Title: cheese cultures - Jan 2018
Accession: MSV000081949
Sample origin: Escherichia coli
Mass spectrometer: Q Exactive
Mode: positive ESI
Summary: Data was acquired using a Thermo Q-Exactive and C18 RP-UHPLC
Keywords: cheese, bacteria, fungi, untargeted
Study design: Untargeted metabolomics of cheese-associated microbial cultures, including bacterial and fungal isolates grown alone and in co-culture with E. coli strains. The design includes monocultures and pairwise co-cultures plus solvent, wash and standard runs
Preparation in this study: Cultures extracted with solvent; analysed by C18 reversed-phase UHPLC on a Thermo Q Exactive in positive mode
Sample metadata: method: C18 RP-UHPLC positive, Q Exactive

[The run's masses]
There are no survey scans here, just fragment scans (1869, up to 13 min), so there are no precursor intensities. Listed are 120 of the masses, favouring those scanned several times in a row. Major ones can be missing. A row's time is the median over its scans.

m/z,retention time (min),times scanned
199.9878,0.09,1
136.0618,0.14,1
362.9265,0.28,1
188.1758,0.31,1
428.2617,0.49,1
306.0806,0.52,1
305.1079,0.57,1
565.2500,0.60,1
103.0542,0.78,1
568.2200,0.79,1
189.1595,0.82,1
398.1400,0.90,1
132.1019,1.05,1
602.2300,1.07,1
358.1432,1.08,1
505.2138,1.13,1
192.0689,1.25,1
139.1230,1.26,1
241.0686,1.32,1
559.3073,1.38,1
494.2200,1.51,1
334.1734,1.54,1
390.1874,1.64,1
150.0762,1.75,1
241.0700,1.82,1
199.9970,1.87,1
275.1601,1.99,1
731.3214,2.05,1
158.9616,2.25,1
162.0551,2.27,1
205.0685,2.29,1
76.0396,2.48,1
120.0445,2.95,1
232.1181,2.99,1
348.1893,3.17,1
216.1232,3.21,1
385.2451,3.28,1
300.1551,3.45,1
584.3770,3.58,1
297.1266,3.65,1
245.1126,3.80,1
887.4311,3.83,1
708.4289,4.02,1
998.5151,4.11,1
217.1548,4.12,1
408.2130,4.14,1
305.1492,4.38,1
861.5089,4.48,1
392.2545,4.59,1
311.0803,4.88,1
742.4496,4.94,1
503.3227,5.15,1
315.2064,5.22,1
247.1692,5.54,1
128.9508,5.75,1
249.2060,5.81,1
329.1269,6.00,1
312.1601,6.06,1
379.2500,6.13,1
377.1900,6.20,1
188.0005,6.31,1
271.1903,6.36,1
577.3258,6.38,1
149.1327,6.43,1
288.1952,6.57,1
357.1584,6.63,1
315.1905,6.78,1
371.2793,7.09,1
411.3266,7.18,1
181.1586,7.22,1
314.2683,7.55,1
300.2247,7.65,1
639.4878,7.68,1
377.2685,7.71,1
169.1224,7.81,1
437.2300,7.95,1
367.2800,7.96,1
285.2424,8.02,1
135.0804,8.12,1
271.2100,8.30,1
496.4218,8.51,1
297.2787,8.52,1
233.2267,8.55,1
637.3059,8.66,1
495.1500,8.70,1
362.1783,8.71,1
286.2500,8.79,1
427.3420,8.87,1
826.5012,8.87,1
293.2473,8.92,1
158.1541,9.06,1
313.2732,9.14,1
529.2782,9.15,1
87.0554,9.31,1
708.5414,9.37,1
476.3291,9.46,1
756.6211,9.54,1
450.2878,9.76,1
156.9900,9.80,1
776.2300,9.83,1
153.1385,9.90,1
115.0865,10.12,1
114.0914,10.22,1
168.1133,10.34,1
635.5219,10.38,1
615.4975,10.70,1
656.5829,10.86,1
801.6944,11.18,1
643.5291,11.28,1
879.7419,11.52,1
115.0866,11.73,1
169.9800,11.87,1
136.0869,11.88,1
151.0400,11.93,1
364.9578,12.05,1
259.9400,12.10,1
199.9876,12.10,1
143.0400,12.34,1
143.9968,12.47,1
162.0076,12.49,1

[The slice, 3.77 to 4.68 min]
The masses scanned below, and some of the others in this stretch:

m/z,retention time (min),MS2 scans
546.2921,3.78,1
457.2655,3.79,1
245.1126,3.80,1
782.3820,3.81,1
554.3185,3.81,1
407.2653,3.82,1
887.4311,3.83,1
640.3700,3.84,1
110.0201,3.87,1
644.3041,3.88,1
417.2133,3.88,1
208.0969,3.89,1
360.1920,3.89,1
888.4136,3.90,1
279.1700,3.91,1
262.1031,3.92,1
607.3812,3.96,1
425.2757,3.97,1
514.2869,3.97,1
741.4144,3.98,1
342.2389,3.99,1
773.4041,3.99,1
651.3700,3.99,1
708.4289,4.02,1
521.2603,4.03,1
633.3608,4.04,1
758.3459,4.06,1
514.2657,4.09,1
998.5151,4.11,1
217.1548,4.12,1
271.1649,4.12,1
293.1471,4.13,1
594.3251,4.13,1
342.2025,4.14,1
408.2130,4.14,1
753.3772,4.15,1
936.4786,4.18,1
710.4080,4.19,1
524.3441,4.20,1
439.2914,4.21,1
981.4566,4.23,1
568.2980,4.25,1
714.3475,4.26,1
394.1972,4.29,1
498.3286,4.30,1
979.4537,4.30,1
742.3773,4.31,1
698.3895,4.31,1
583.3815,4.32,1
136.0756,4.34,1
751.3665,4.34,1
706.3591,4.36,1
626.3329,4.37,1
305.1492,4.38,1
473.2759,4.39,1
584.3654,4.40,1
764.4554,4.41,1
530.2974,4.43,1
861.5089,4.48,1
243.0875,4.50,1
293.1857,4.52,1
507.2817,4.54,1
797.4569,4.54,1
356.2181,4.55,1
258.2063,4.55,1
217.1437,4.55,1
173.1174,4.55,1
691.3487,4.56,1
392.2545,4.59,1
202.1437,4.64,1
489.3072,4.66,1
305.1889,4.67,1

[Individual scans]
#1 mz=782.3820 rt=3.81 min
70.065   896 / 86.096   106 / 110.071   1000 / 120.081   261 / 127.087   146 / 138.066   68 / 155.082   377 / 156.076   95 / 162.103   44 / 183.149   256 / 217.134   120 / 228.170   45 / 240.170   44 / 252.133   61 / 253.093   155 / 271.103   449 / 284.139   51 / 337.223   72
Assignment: Likely formula C37H51N9O10 ([M+H]+, ion C37H52N9O10+).
Peak formulas, by exact mass: 70.065 C4H8N+ | 86.096 C5H12N+ | 110.071 C5H8N3+ | 120.081 C8H10N+ | 127.087 C6H11N2O+ | 138.066 C6H8N3O+ | 155.082 C7H11N2O2+ | 156.076 C6H10N3O2+ | 162.103 C9H12N3+ | 183.149 C10H19N2O+ | 217.134 C13H17N2O+ | 228.170 C11H22N3O2+ | 240.170 C12H22N3O2+ | 253.093 C10H13N4O4+ | 284.139 C16H18N3O2+

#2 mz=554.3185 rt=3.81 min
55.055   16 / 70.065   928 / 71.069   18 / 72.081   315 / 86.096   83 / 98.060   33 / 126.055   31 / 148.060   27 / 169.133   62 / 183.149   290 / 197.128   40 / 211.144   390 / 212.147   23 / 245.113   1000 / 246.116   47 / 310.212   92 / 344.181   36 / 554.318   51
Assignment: Likely formula C26H43N5O8 ([M+H]+, ion C26H44N5O8+).
Peak formulas, by exact mass: 70.065 C4H8N+ | 72.081 C4H10N+ | 86.096 C5H12N+ | 169.133 C9H17N2O+ | 183.149 C10H19N2O+ | 197.128 C10H17N2O2+ | 211.144 C11H19N2O2+ | 245.113 C10H17N2O5+ | 310.212 C16H28N3O3+ | 554.318 precursor

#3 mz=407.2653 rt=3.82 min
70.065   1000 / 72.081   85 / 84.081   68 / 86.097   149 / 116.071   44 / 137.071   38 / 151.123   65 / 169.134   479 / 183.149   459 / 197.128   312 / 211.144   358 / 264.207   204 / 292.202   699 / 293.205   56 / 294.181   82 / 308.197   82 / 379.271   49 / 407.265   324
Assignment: Ion formula C21H35N4O4+; adduct and structure open.
Peak formulas, by exact mass: 70.065 C4H8N+ | 72.081 C4H10N+ | 84.081 C5H10N+ | 86.097 C5H12N+ | 116.071 C5H10NO2+ | 151.123 C9H15N2+ | 169.134 C9H17N2O+ | 183.149 C10H19N2O+ | 197.128 C10H17N2O2+ | 211.144 C11H19N2O2+ (loss of C10H16N2O2) | 264.207 C15H26N3O+ (loss of C6H9NO3) | 292.202 C16H26N3O2+ (loss of C5H9NO2) | 294.181 C15H24N3O3+ (loss of C6H11NO) | 308.197 C16H26N3O3+ (loss of C5H9NO) | 379.271 C20H35N4O3+ (loss of CO) | 407.265 precursor

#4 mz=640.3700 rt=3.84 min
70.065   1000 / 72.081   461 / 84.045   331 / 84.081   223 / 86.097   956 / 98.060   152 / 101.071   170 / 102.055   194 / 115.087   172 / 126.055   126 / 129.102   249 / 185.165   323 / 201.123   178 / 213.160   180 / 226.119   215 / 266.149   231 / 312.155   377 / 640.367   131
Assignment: Likely formula C29H49N7O9 ([M+H]+, ion C29H50N7O9+).
Peak formulas, by exact mass: 70.065 C4H8N+ | 72.081 C4H10N+ | 84.045 C4H6NO+ | 84.081 C5H10N+ | 86.097 C5H12N+ | 98.060 C5H8NO+ | 101.071 C4H9N2O+ | 102.055 C4H8NO2+ | 115.087 C5H11N2O+ | 126.055 C6H8NO2+ | 129.102 C6H13N2O+ | 185.165 C10H21N2O+ | 201.123 C9H17N2O3+ | 213.160 C11H21N2O2+ | 226.119 C10H16N3O3+ | 266.149 C13H20N3O3+ | 312.155 C14H22N3O5+ | 640.367 precursor

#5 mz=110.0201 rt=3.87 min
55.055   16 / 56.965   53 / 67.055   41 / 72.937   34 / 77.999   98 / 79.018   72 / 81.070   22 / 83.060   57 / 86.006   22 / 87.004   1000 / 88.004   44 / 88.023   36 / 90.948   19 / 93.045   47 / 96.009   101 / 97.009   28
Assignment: Unassigned.

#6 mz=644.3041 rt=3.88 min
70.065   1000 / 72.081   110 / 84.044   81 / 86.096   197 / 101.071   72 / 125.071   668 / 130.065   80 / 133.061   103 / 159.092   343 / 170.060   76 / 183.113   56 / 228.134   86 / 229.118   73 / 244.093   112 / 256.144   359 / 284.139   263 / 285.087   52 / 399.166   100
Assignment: Likely formula C30H41N7O9 ([M+H]+, ion C30H42N7O9+).
Peak formulas, by exact mass: 70.065 C4H8N+ | 72.081 C4H10N+ | 84.044 C4H6NO+ | 86.096 C5H12N+ | 101.071 C4H9N2O+ | 125.071 C6H9N2O+ | 130.065 C9H8N+ | 133.061 C4H9N2O3+ | 159.092 C10H11N2+ | 170.060 C11H8NO+ | 183.113 C9H15N2O2+ | 228.134 C10H18N3O3+ | 229.118 C10H17N2O4+ | 244.093 C9H14N3O5+ | 256.144 C15H18N3O+ | 284.139 C16H18N3O2+ | 285.087 C15H13N2O4+
Structure candidates for C30H41N7O9 [M+H]+, most likely first: CC(C)C(NC(=O)C(CCC(N)=O)NC(=O)C(CC(=O)O)NC(=O)C(Cc1c[nH]c2ccccc12)NC(=O)C1CCCN1)C(=O)O (in silico) 0.19 | none of these 0.81

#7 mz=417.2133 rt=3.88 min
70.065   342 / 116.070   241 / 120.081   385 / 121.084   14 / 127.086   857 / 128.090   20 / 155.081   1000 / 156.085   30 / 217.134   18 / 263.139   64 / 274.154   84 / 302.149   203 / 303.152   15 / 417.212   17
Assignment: Likely formula C21H28N4O5 ([M+H]+, ion C21H29N4O5+).
Peak formulas, by exact mass: 70.065 C4H8N+ | 116.070 C5H10NO2+ | 120.081 C8H10N+ | 127.086 C6H11N2O+ | 155.081 C7H11N2O2+ | 263.139 C14H19N2O3+ (loss of C7H10N2O2) | 274.154 C15H20N3O2+ (loss of C6H9NO3) | 302.149 C16H20N3O3+ (loss of C5H9NO2) | 417.212 precursor
Structure candidates for C21H28N4O5 [M+H]+, most likely first: NCC(=O)N1CCCC1C(=O)NC(Cc1ccccc1)C(=O)N1CCCC1C(=O)O (in silico) 0.21 | none of these 0.79

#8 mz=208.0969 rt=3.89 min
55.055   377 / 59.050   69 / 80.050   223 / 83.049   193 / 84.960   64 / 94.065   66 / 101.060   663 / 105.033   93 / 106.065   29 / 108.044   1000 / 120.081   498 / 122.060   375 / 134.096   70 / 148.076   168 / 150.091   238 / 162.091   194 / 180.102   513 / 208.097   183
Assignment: Ion formula C11H14NO3+; adduct and structure open.
Peak formulas, by exact mass: 55.055 C4H7+ (loss of C7H7NO3) | 59.050 C3H7O+ (loss of C8H7NO2) | 80.050 C5H6N+ (loss of C6H8O3) | 83.049 C5H7O+ (loss of C6H7NO2) | 94.065 C6H8N+ (loss of C5H6O3) | 101.060 C5H9O2+ (loss of C6H5NO) | 105.033 C7H5O+ (loss of C4H9NO2) | 108.044 C6H6NO+ (loss of C5H8O2) | 120.081 C8H10N+ (loss of C3H4O3) | 122.060 C7H8NO+ (loss of C4H6O2) | 134.096 C9H12N+ (loss of C2H2O3) | 148.076 C9H10NO+ (loss of C2H4O2) | 150.091 C9H12NO+ (loss of C2H2O2) | 162.091 C10H12NO+ (loss of CH2O2) | 180.102 C10H14NO2+ (loss of CO) | 208.097 precursor
Structure candidates, most likely first: 5-[2-formyl-5-(hydroxymethyl)pyrrol-1-yl]pentanoic acid, O=Cc1ccc(CO)n1CCCCC(=O)O as [M+H-H2O]+ (in silico) 0.06 | CC(C)C1C(=O)OCc2ccc(C=O)n21 as [M+H]+ 0.06 | CC(CC(=O)O)Cn1c(C=O)ccc1CO as [M+H-H2O]+ (in silico) 0.03 | none of these 0.85

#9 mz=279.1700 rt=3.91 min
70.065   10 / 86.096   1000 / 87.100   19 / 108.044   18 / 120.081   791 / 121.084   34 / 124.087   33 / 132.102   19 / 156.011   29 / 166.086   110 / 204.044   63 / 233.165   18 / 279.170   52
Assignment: C15H22N2O3, [M+H]+: H-Leu-Phe-OH or an isomer (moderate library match). c1ccc(CC(NC(=O)C(N)CC(C)C)C(=O)O)cc1 Alternative with the same formula: H-Phe-Leu-OH (CC(C)CC(NC(=O)C(N)Cc1ccccc1)C(=O)O).
Peak formulas, by exact mass: 70.065 C4H8N+ | 86.096 C5H12N+ (loss of C10H11NO3) | 120.081 C8H10N+ (loss of C7H13NO3) | 132.102 C6H14NO2+ (loss of C9H9NO) | 166.086 C9H12NO2+ (loss of C6H11NO) | 279.170 precursor

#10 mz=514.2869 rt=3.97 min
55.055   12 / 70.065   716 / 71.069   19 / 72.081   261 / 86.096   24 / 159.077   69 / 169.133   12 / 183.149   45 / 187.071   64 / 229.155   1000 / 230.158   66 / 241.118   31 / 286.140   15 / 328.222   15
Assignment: Ion formula C23H40N5O8+; adduct and structure open.
Peak formulas, by exact mass: 70.065 C4H8N+ | 72.081 C4H10N+ | 159.077 C6H11N2O3+ | 183.149 C10H19N2O+ | 187.071 C7H11N2O4+ | 229.155 C11H21N2O3+

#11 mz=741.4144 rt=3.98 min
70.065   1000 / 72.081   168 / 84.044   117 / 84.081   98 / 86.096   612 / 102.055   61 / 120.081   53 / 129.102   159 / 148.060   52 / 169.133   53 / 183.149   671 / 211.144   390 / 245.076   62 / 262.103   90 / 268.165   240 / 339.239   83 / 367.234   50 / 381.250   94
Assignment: By mass alone: 129.102 C6H13N2O+, 120.081 C8H10N+, 102.055 C4H8NO2+, 86.096 C5H12N+, 84.081 C5H10N+, 84.044 C4H6NO+, 72.081 C4H10N+, 70.065 C4H8N+.

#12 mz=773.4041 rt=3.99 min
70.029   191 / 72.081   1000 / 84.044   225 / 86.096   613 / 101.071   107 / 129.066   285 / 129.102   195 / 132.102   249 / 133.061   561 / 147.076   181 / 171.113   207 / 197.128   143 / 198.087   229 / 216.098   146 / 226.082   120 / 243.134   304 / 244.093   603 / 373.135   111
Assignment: Ion formula C33H57N8O13+; adduct and structure open.
Peak formulas, by exact mass: 70.029 C3H4NO+ | 72.081 C4H10N+ | 84.044 C4H6NO+ | 86.096 C5H12N+ | 101.071 C4H9N2O+ | 129.066 C5H9N2O2+ | 129.102 C6H13N2O+ | 132.102 C6H14NO2+ | 133.061 C4H9N2O3+ | 147.076 C5H11N2O3+ | 171.113 C8H15N2O2+ | 197.128 C10H17N2O2+ | 198.087 C8H12N3O3+ | 216.098 C8H14N3O4+ | 226.082 C9H12N3O4+ | 243.134 C11H19N2O4+ | 244.093 C9H14N3O5+

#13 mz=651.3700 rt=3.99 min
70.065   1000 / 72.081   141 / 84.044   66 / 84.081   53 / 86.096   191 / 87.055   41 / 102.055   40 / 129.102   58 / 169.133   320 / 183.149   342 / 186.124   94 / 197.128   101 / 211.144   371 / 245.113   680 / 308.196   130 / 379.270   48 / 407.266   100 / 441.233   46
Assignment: Tentative composition C31H51N6O9+. This ion alone may not settle the call.
Peak formulas, by exact mass: 70.065 C4H8N+ | 72.081 C4H10N+ | 84.044 C4H6NO+ | 84.081 C5H10N+ | 86.096 C5H12N+ | 87.055 C3H7N2O+ | 129.102 C6H13N2O+ | 169.133 C9H17N2O+ | 183.149 C10H19N2O+ | 186.124 C8H16N3O2+ | 197.128 C10H17N2O2+ | 211.144 C11H19N2O2+ | 245.113 C10H17N2O5+ | 308.196 C16H26N3O3+ | 441.233 C20H33N4O7+

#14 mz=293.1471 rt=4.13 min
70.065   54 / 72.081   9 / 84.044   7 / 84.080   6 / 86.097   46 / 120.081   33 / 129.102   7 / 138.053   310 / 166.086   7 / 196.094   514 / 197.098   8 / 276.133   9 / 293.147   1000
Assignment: Likely formula C13H22N2O4 ([M+Na]+, ion C13H22N2NaO4+). Class: Carboxylic acids and derivatives.
Peak formulas, by exact mass: 70.065 C4H8N+ | 86.097 C5H12N+ | 120.081 C8H10N+ (loss of C5H12NNaO4) | 138.053 C5H9NNaO2+ (loss of C8H13NO2) | 196.094 C8H15NNaO3+ (loss of C5H7NO) | 293.147 precursor
Structure candidates for C13H22N2O4 [M+Na]+, most likely first: CC(=O)NC(CC(C)C)C(=O)N1CCCC1C(=O)O 0.07 | CCC(C)C(NC(C)=O)C(=O)N1CCCC1C(=O)O (in silico) 0.04 | none of these 0.89

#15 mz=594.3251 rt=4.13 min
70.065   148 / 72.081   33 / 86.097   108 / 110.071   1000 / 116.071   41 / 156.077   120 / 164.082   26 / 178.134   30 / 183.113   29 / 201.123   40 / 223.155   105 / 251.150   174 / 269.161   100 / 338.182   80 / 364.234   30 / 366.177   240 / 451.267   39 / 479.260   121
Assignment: Likely formula C27H43N7O8 ([M+H]+, ion C27H44N7O8+).
Peak formulas, by exact mass: 70.065 C4H8N+ | 86.097 C5H12N+ | 110.071 C5H8N3+ | 116.071 C5H10NO2+ | 156.077 C6H10N3O2+ | 223.155 C11H19N4O+ | 251.150 C12H19N4O2+ | 366.177 C16H24N5O5+ | 479.260 C22H35N6O6+ (loss of C5H9NO2)

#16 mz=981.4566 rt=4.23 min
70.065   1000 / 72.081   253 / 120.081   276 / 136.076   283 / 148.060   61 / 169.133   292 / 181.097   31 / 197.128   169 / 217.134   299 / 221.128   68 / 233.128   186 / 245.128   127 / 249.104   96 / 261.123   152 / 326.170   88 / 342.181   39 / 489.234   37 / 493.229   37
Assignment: Tentative composition C47H65N8O15+.
Peak formulas, by exact mass: 70.065 C4H8N+ | 72.081 C4H10N+ | 120.081 C8H10N+ | 136.076 C8H10NO+ | 148.060 C5H10NO4+ | 169.133 C9H17N2O+ | 197.128 C10H17N2O2+ | 217.134 C13H17N2O+ | 221.128 C12H17N2O2+ | 233.128 C13H17N2O2+ | 245.128 C14H17N2O2+ | 261.123 C14H17N2O3+ | 326.170 C15H24N3O5+

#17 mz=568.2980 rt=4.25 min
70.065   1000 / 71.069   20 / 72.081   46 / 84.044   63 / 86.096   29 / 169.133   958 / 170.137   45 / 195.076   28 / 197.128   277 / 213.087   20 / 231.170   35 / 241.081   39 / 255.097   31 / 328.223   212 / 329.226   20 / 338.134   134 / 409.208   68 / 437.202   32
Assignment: Likely formula C26H41N5O9 ([M+H]+, ion C26H42N5O9+).
Peak formulas, by exact mass: 70.065 C4H8N+ | 72.081 C4H10N+ | 84.044 C4H6NO+ | 169.133 C9H17N2O+ | 197.128 C10H17N2O2+ | 328.223 C16H30N3O4+ | 338.134 C15H20N3O6+ | 409.208 C19H29N4O6+ (loss of C7H13NO3)
Structure candidates for C26H41N5O9 [M+H]+, most likely first: CC(C)CC(NC(=O)C(NC(=O)C1CCCN1C(=O)C(CCC(=O)O)NC(=O)C1CCC(=O)N1)C(C)C)C(=O)O (in silico) 0.12 | none of these 0.88

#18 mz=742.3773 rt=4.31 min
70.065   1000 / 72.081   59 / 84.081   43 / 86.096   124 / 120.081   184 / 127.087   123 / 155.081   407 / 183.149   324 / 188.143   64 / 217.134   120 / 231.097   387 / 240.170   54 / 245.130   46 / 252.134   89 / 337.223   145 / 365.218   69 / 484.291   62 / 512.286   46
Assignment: Likely formula C36H51N7O10 ([M+H]+, ion C36H52N7O10+).
Peak formulas, by exact mass: 70.065 C4H8N+ | 72.081 C4H10N+ | 84.081 C5H10N+ | 86.096 C5H12N+ | 120.081 C8H10N+ | 127.087 C6H11N2O+ | 155.081 C7H11N2O2+ | 183.149 C10H19N2O+ | 188.143 C13H18N+ | 217.134 C13H17N2O+ | 231.097 C9H15N2O5+ | 240.170 C12H22N3O2+ | 252.134 C12H18N3O3+

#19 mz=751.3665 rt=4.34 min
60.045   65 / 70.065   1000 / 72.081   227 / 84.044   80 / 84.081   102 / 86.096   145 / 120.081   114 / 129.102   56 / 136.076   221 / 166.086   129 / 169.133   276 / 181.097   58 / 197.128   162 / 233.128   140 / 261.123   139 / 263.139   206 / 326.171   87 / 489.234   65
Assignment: Tentatively CC(C)C(NC(=O)C1CCCN1C(=O)C(N)Cc1ccc(O)cc1)C(=O)NC(CCC(=O)O)C(=O)N1CCCC1C(=O)NC(Cc1ccccc1)C(=O)O or a related isomer (C38H50N6O10, [M+H]+).
Peak formulas, by exact mass: 60.045 C2H6NO+ | 70.065 C4H8N+ | 72.081 C4H10N+ | 84.044 C4H6NO+ | 84.081 C5H10N+ | 86.096 C5H12N+ | 120.081 C8H10N+ | 129.102 C6H13N2O+ | 136.076 C8H10NO+ | 166.086 C9H12NO2+ | 169.133 C9H17N2O+ | 181.097 C9H13N2O2+ | 197.128 C10H17N2O2+ | 233.128 C13H17N2O2+ | 261.123 C14H17N2O3+ | 263.139 C14H19N2O3+ | 326.171 C15H24N3O5+ | 489.234 C24H33N4O7+

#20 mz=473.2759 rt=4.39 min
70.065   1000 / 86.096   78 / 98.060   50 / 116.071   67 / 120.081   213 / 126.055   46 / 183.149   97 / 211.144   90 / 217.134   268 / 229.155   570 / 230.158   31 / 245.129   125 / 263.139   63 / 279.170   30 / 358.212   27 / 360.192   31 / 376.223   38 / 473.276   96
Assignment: Likely formula C25H36N4O5 ([M+H]+, ion C25H37N4O5+).
Peak formulas, by exact mass: 70.065 C4H8N+ | 86.096 C5H12N+ | 98.060 C5H8NO+ | 116.071 C5H10NO2+ | 120.081 C8H10N+ | 126.055 C6H8NO2+ | 183.149 C10H19N2O+ | 211.144 C11H19N2O2+ | 217.134 C13H17N2O+ | 229.155 C11H21N2O3+ | 245.129 C14H17N2O2+ | 263.139 C14H19N2O3+ | 473.276 precursor
Structure candidates for C25H36N4O5 [M+H]+, most likely first: CCC(C)C(NC(=O)C1CCCN1C(=O)C(Cc1ccccc1)NC(=O)C1CCCN1)C(=O)O (in silico) 0.16 | CC(C)CC(NC(=O)C1CCCN1C(=O)C(Cc1ccccc1)NC(=O)C1CCCN1)C(=O)O (in silico) 0.05 | none of these 0.79

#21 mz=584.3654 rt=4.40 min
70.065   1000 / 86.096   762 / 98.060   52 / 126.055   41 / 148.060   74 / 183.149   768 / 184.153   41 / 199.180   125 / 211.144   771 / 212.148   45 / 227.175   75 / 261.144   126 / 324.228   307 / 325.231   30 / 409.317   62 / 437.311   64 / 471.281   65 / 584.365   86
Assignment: Likely formula C28H49N5O8 ([M+H]+, ion C28H50N5O8+). Class: Polypeptides.
Peak formulas, by exact mass: 70.065 C4H8N+ | 86.096 C5H12N+ | 98.060 C5H8NO+ | 126.055 C6H8NO2+ | 148.060 C5H10NO4+ | 183.149 C10H19N2O+ | 199.180 C11H23N2O+ | 211.144 C11H19N2O2+ | 227.175 C12H23N2O2+ | 261.144 C11H21N2O5+ | 324.228 C17H30N3O3+ | 471.281 C22H39N4O7+ (loss of C6H11NO) | 584.365 precursor

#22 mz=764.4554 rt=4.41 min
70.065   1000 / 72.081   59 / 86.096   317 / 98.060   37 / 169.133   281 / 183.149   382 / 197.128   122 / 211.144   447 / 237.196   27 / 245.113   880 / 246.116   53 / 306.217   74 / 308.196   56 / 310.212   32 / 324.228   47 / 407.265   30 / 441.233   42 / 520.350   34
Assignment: Likely formula C37H61N7O10 ([M+H]+, ion C37H62N7O10+). Class: Polypeptides.
Peak formulas, by exact mass: 70.065 C4H8N+ | 72.081 C4H10N+ | 86.096 C5H12N+ | 169.133 C9H17N2O+ | 183.149 C10H19N2O+ | 197.128 C10H17N2O2+ | 211.144 C11H19N2O2+ | 245.113 C10H17N2O5+ | 306.217 C17H28N3O2+ | 308.196 C16H26N3O3+ | 324.228 C17H30N3O3+ | 441.233 C20H33N4O7+

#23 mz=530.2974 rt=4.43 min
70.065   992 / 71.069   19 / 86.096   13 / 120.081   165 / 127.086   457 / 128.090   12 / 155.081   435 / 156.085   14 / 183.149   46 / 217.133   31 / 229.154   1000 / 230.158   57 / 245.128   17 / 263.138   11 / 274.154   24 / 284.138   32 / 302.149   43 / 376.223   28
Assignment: Likely formula C27H39N5O6 ([M+H]+, ion C27H40N5O6+).
Peak formulas, by exact mass: 70.065 C4H8N+ | 120.081 C8H10N+ | 127.086 C6H11N2O+ | 155.081 C7H11N2O2+ | 183.149 C10H19N2O+ | 229.154 C11H21N2O3+ | 302.149 C16H20N3O3+
Structure candidates for C27H39N5O6 [M+H]+, most likely first: CCC(C)C(NC(=O)C1CCCN1C(=O)C(Cc1ccccc1)NC(=O)C1CCCN1C(=O)CN)C(=O)O 0.49 | CC(C)CC(NC(=O)C1CCCN1C(=O)C(Cc1ccccc1)NC(=O)C1CCCN1C(=O)CN)C(=O)O 0.21 | none of these 0.30

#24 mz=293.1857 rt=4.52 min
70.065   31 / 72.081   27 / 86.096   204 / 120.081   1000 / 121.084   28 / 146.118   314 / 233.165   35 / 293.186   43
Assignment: Likely formula C16H24N2O3 ([M+H]+, ion C16H25N2O3+). Class: Carboxylic acids and derivatives.
Peak formulas, by exact mass: 86.096 C5H12N+ | 120.081 C8H10N+ (loss of C8H15NO3) | 146.118 C7H16NO2+ (loss of C9H9NO) | 293.186 precursor
Structure candidates for C16H24N2O3 [M+H]+, most likely first: COC(=O)C(CC(C)C)NC(=O)C(N)Cc1ccccc1 0.46 | COC(=O)C(Cc1ccccc1)NC(=O)C(N)CC(C)C 0.07 | CCC(C)C(NC(=O)C(N)Cc1ccccc1)C(=O)OC (in silico) 0.03 | none of these 0.44

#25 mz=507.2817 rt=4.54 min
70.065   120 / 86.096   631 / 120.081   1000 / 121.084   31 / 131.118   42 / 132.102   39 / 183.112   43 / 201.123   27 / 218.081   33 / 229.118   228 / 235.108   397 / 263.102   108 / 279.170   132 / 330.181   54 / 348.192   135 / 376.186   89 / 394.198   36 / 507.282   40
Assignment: Likely formula C25H38N4O7 ([M+H]+, ion C25H39N4O7+). Class: Polypeptides.
Peak formulas, by exact mass: 70.065 C4H8N+ | 86.096 C5H12N+ | 120.081 C8H10N+ | 131.118 C6H15N2O+ | 183.112 C9H15N2O2+ | 229.118 C10H17N2O4+ | 235.108 C12H15N2O3+ | 263.102 C13H15N2O4+ | 279.170 C15H23N2O3+ | 330.181 C18H24N3O3+ (loss of C7H15NO4) | 348.192 C18H26N3O4+ (loss of C7H13NO3) | 376.186 C19H26N3O5+ (loss of C6H13NO2) | 507.282 precursor

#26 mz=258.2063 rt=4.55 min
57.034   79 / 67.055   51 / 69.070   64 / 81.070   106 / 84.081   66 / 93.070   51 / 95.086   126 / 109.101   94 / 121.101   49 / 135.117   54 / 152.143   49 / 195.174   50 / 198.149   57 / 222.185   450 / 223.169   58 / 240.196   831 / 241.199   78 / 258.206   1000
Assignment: Likely formula C14H27NO3 ([M+H]+, ion C14H28NO3+).
Peak formulas, by exact mass: 57.034 C3H5O+ | 67.055 C5H7+ (loss of C9H21NO3) | 69.070 C5H9+ (loss of C9H19NO3) | 81.070 C6H9+ (loss of C8H19NO3) | 84.081 C5H10N+ (loss of C9H18O3) | 93.070 C7H9+ | 95.086 C7H11+ (loss of C7H17NO3) | 109.101 C8H13+ (loss of C6H15NO3) | 121.101 C9H13+ | 135.117 C10H15+ | 152.143 C10H18N+ (loss of C4H10O3) | 195.174 C13H23O+ (loss of CH5NO2) | 198.149 C11H20NO2+ (loss of C3H8O) | 222.185 C14H24NO+ (loss of 2 H2O) | 223.169 C14H23O2+ (loss of H2O + NH3) | 240.196 C14H26NO2+ (loss of H2O) | 258.206 precursor

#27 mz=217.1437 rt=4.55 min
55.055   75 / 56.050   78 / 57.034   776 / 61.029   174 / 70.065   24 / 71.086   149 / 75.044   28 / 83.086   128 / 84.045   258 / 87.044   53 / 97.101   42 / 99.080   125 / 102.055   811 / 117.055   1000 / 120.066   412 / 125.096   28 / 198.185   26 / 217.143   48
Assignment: Likely formula C11H20O4 ([M+H]+, ion C11H21O4+).
Peak formulas, by exact mass: 55.055 C4H7+ (loss of C7H14O4) | 57.034 C3H5O+ (loss of C8H16O3) | 61.029 C2H5O2+ (loss of C9H16O2) | 71.086 C5H11+ (loss of C6H10O4) | 83.086 C6H11+ (loss of C5H10O4) | 87.044 C4H7O2+ (loss of C7H14O2) | 97.101 C7H13+ (loss of C4H8O4) | 99.080 C6H11O+ (loss of C5H10O3) | 117.055 C5H9O3+ (loss of C6H12O) | 217.143 precursor

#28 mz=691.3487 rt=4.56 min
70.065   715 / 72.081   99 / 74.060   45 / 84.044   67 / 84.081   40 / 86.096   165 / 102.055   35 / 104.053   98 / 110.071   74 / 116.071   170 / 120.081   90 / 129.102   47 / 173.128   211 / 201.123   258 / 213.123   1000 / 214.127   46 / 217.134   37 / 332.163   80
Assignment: Ion formula C33H51N6O8S+; adduct and structure open.
Peak formulas, by exact mass: 70.065 C4H8N+ | 72.081 C4H10N+ | 74.060 C3H8NO+ | 84.044 C4H6NO+ | 86.096 C5H12N+ | 104.053 C4H10NS+ | 110.071 C5H8N3+ | 116.071 C5H10NO2+ | 120.081 C8H10N+ | 129.102 C6H13N2O+ | 173.128 C8H17N2O2+ | 201.123 C9H17N2O3+ | 213.123 C10H17N2O3+

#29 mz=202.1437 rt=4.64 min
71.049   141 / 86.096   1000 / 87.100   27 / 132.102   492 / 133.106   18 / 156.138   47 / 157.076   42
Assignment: Likely formula C10H19NO3 ([M+H]+, ion C10H20NO3+). Class: Carboxylic acids and derivatives.
Peak formulas, by exact mass: 71.049 C4H7O+ (loss of C6H13NO2) | 86.096 C5H12N+ (loss of C5H8O3) | 132.102 C6H14NO2+ (loss of C4H6O) | 156.138 C9H18NO+ (loss of CH2O2)

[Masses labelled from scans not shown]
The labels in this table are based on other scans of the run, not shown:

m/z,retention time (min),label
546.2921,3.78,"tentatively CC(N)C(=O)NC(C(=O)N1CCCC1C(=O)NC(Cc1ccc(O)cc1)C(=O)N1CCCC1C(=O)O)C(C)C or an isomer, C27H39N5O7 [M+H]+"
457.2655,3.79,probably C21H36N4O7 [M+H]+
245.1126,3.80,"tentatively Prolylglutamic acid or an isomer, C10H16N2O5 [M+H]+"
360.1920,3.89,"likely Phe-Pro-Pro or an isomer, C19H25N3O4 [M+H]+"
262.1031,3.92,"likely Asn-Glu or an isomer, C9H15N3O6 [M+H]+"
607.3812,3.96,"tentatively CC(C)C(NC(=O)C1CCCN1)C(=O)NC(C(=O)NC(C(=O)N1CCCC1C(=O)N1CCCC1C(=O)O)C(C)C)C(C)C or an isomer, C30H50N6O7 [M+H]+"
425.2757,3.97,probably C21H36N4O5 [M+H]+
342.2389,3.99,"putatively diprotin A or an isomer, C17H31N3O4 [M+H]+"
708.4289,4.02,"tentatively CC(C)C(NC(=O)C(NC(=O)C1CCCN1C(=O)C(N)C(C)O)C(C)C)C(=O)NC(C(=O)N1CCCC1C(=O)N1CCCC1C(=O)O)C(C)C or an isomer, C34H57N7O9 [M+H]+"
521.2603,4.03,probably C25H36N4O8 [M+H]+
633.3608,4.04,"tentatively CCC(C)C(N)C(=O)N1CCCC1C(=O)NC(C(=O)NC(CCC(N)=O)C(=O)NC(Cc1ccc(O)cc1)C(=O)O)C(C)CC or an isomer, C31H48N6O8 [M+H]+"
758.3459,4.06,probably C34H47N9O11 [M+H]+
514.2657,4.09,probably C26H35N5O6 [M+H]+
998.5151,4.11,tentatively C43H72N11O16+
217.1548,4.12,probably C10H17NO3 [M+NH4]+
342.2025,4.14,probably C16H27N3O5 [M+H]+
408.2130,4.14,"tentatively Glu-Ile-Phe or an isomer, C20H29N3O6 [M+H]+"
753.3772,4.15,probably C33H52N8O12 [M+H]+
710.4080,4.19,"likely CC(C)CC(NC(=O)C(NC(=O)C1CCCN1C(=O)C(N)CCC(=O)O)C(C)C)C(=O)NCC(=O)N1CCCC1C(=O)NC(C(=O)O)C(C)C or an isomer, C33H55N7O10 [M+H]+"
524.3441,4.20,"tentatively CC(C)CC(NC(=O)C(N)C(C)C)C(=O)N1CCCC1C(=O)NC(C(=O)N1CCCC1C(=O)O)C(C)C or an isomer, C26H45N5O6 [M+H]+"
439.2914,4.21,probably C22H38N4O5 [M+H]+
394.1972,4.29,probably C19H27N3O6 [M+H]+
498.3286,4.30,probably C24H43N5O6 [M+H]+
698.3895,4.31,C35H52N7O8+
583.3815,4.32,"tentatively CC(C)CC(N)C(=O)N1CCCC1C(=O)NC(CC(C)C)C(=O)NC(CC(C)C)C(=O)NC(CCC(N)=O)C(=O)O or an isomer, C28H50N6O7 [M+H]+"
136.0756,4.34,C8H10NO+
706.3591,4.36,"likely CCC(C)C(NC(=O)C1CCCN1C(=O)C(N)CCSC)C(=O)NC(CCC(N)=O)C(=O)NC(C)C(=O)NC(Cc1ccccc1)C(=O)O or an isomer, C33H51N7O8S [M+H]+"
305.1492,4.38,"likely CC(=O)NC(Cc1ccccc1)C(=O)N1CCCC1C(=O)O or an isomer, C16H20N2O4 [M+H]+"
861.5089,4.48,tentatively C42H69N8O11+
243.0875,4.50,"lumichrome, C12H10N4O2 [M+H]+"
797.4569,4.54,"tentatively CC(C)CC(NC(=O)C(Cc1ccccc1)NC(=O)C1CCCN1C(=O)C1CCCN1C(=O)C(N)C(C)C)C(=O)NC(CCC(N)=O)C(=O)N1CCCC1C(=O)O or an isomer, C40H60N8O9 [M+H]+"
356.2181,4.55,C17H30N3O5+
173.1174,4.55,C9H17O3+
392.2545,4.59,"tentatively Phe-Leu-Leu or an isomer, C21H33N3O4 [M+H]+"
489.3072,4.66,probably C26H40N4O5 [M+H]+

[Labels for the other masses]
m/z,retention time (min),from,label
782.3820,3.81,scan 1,probably C37H51N9O10 [M+H]+
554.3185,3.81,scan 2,probably C26H43N5O8 [M+H]+
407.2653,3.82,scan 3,C21H35N4O4+
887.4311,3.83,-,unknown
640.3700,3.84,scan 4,probably C29H49N7O9 [M+H]+
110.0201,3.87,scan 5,unknown
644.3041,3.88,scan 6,probably C30H41N7O9 [M+H]+
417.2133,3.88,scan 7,probably C21H28N4O5 [M+H]+
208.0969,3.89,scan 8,C11H14NO3+
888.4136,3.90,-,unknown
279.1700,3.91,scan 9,"tentatively H-Leu-Phe-OH or an isomer, C15H22N2O3 [M+H]+"
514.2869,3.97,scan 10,C23H40N5O8+
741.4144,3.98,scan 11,unknown
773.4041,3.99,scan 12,C33H57N8O13+
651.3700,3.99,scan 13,tentatively C31H51N6O9+
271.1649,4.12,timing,probably [M+H]+ of the molecule that gives 293.1471 (C13H22N2O4)
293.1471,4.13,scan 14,probably C13H22N2O4 [M+Na]+
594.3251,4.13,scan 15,probably C27H43N7O8 [M+H]+
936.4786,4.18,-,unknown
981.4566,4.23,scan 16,tentatively C47H65N8O15+
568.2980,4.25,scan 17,probably C26H41N5O9 [M+H]+
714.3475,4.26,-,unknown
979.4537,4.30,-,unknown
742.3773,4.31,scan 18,probably C36H51N7O10 [M+H]+
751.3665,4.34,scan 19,"tentatively CC(C)C(NC(=O)C1CCCN1C(=O)C(N)Cc1ccc(O)cc1)C(=O)NC(CCC(=O)O)C(=O)N1CCCC1C(=O)NC(Cc1ccccc1)C(=O)O or an isomer, C38H50N6O10 [M+H]+"
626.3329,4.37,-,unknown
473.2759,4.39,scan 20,probably C25H36N4O5 [M+H]+
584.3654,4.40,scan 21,probably C28H49N5O8 [M+H]+
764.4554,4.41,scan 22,probably C37H61N7O10 [M+H]+
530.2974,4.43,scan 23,probably C27H39N5O6 [M+H]+
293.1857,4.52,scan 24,probably C16H24N2O3 [M+H]+
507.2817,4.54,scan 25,probably C25H38N4O7 [M+H]+
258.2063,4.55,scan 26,probably C14H27NO3 [M+H]+
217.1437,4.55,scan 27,probably C11H20O4 [M+H]+
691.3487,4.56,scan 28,C33H51N6O8S+
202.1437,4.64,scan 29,probably C10H19NO3 [M+H]+
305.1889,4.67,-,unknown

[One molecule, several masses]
- At 4.13 min, 2 masses probably come from one molecule, C13H22N2O4: 293.1471 [M+Na]+ and 271.1649 [M+H]+.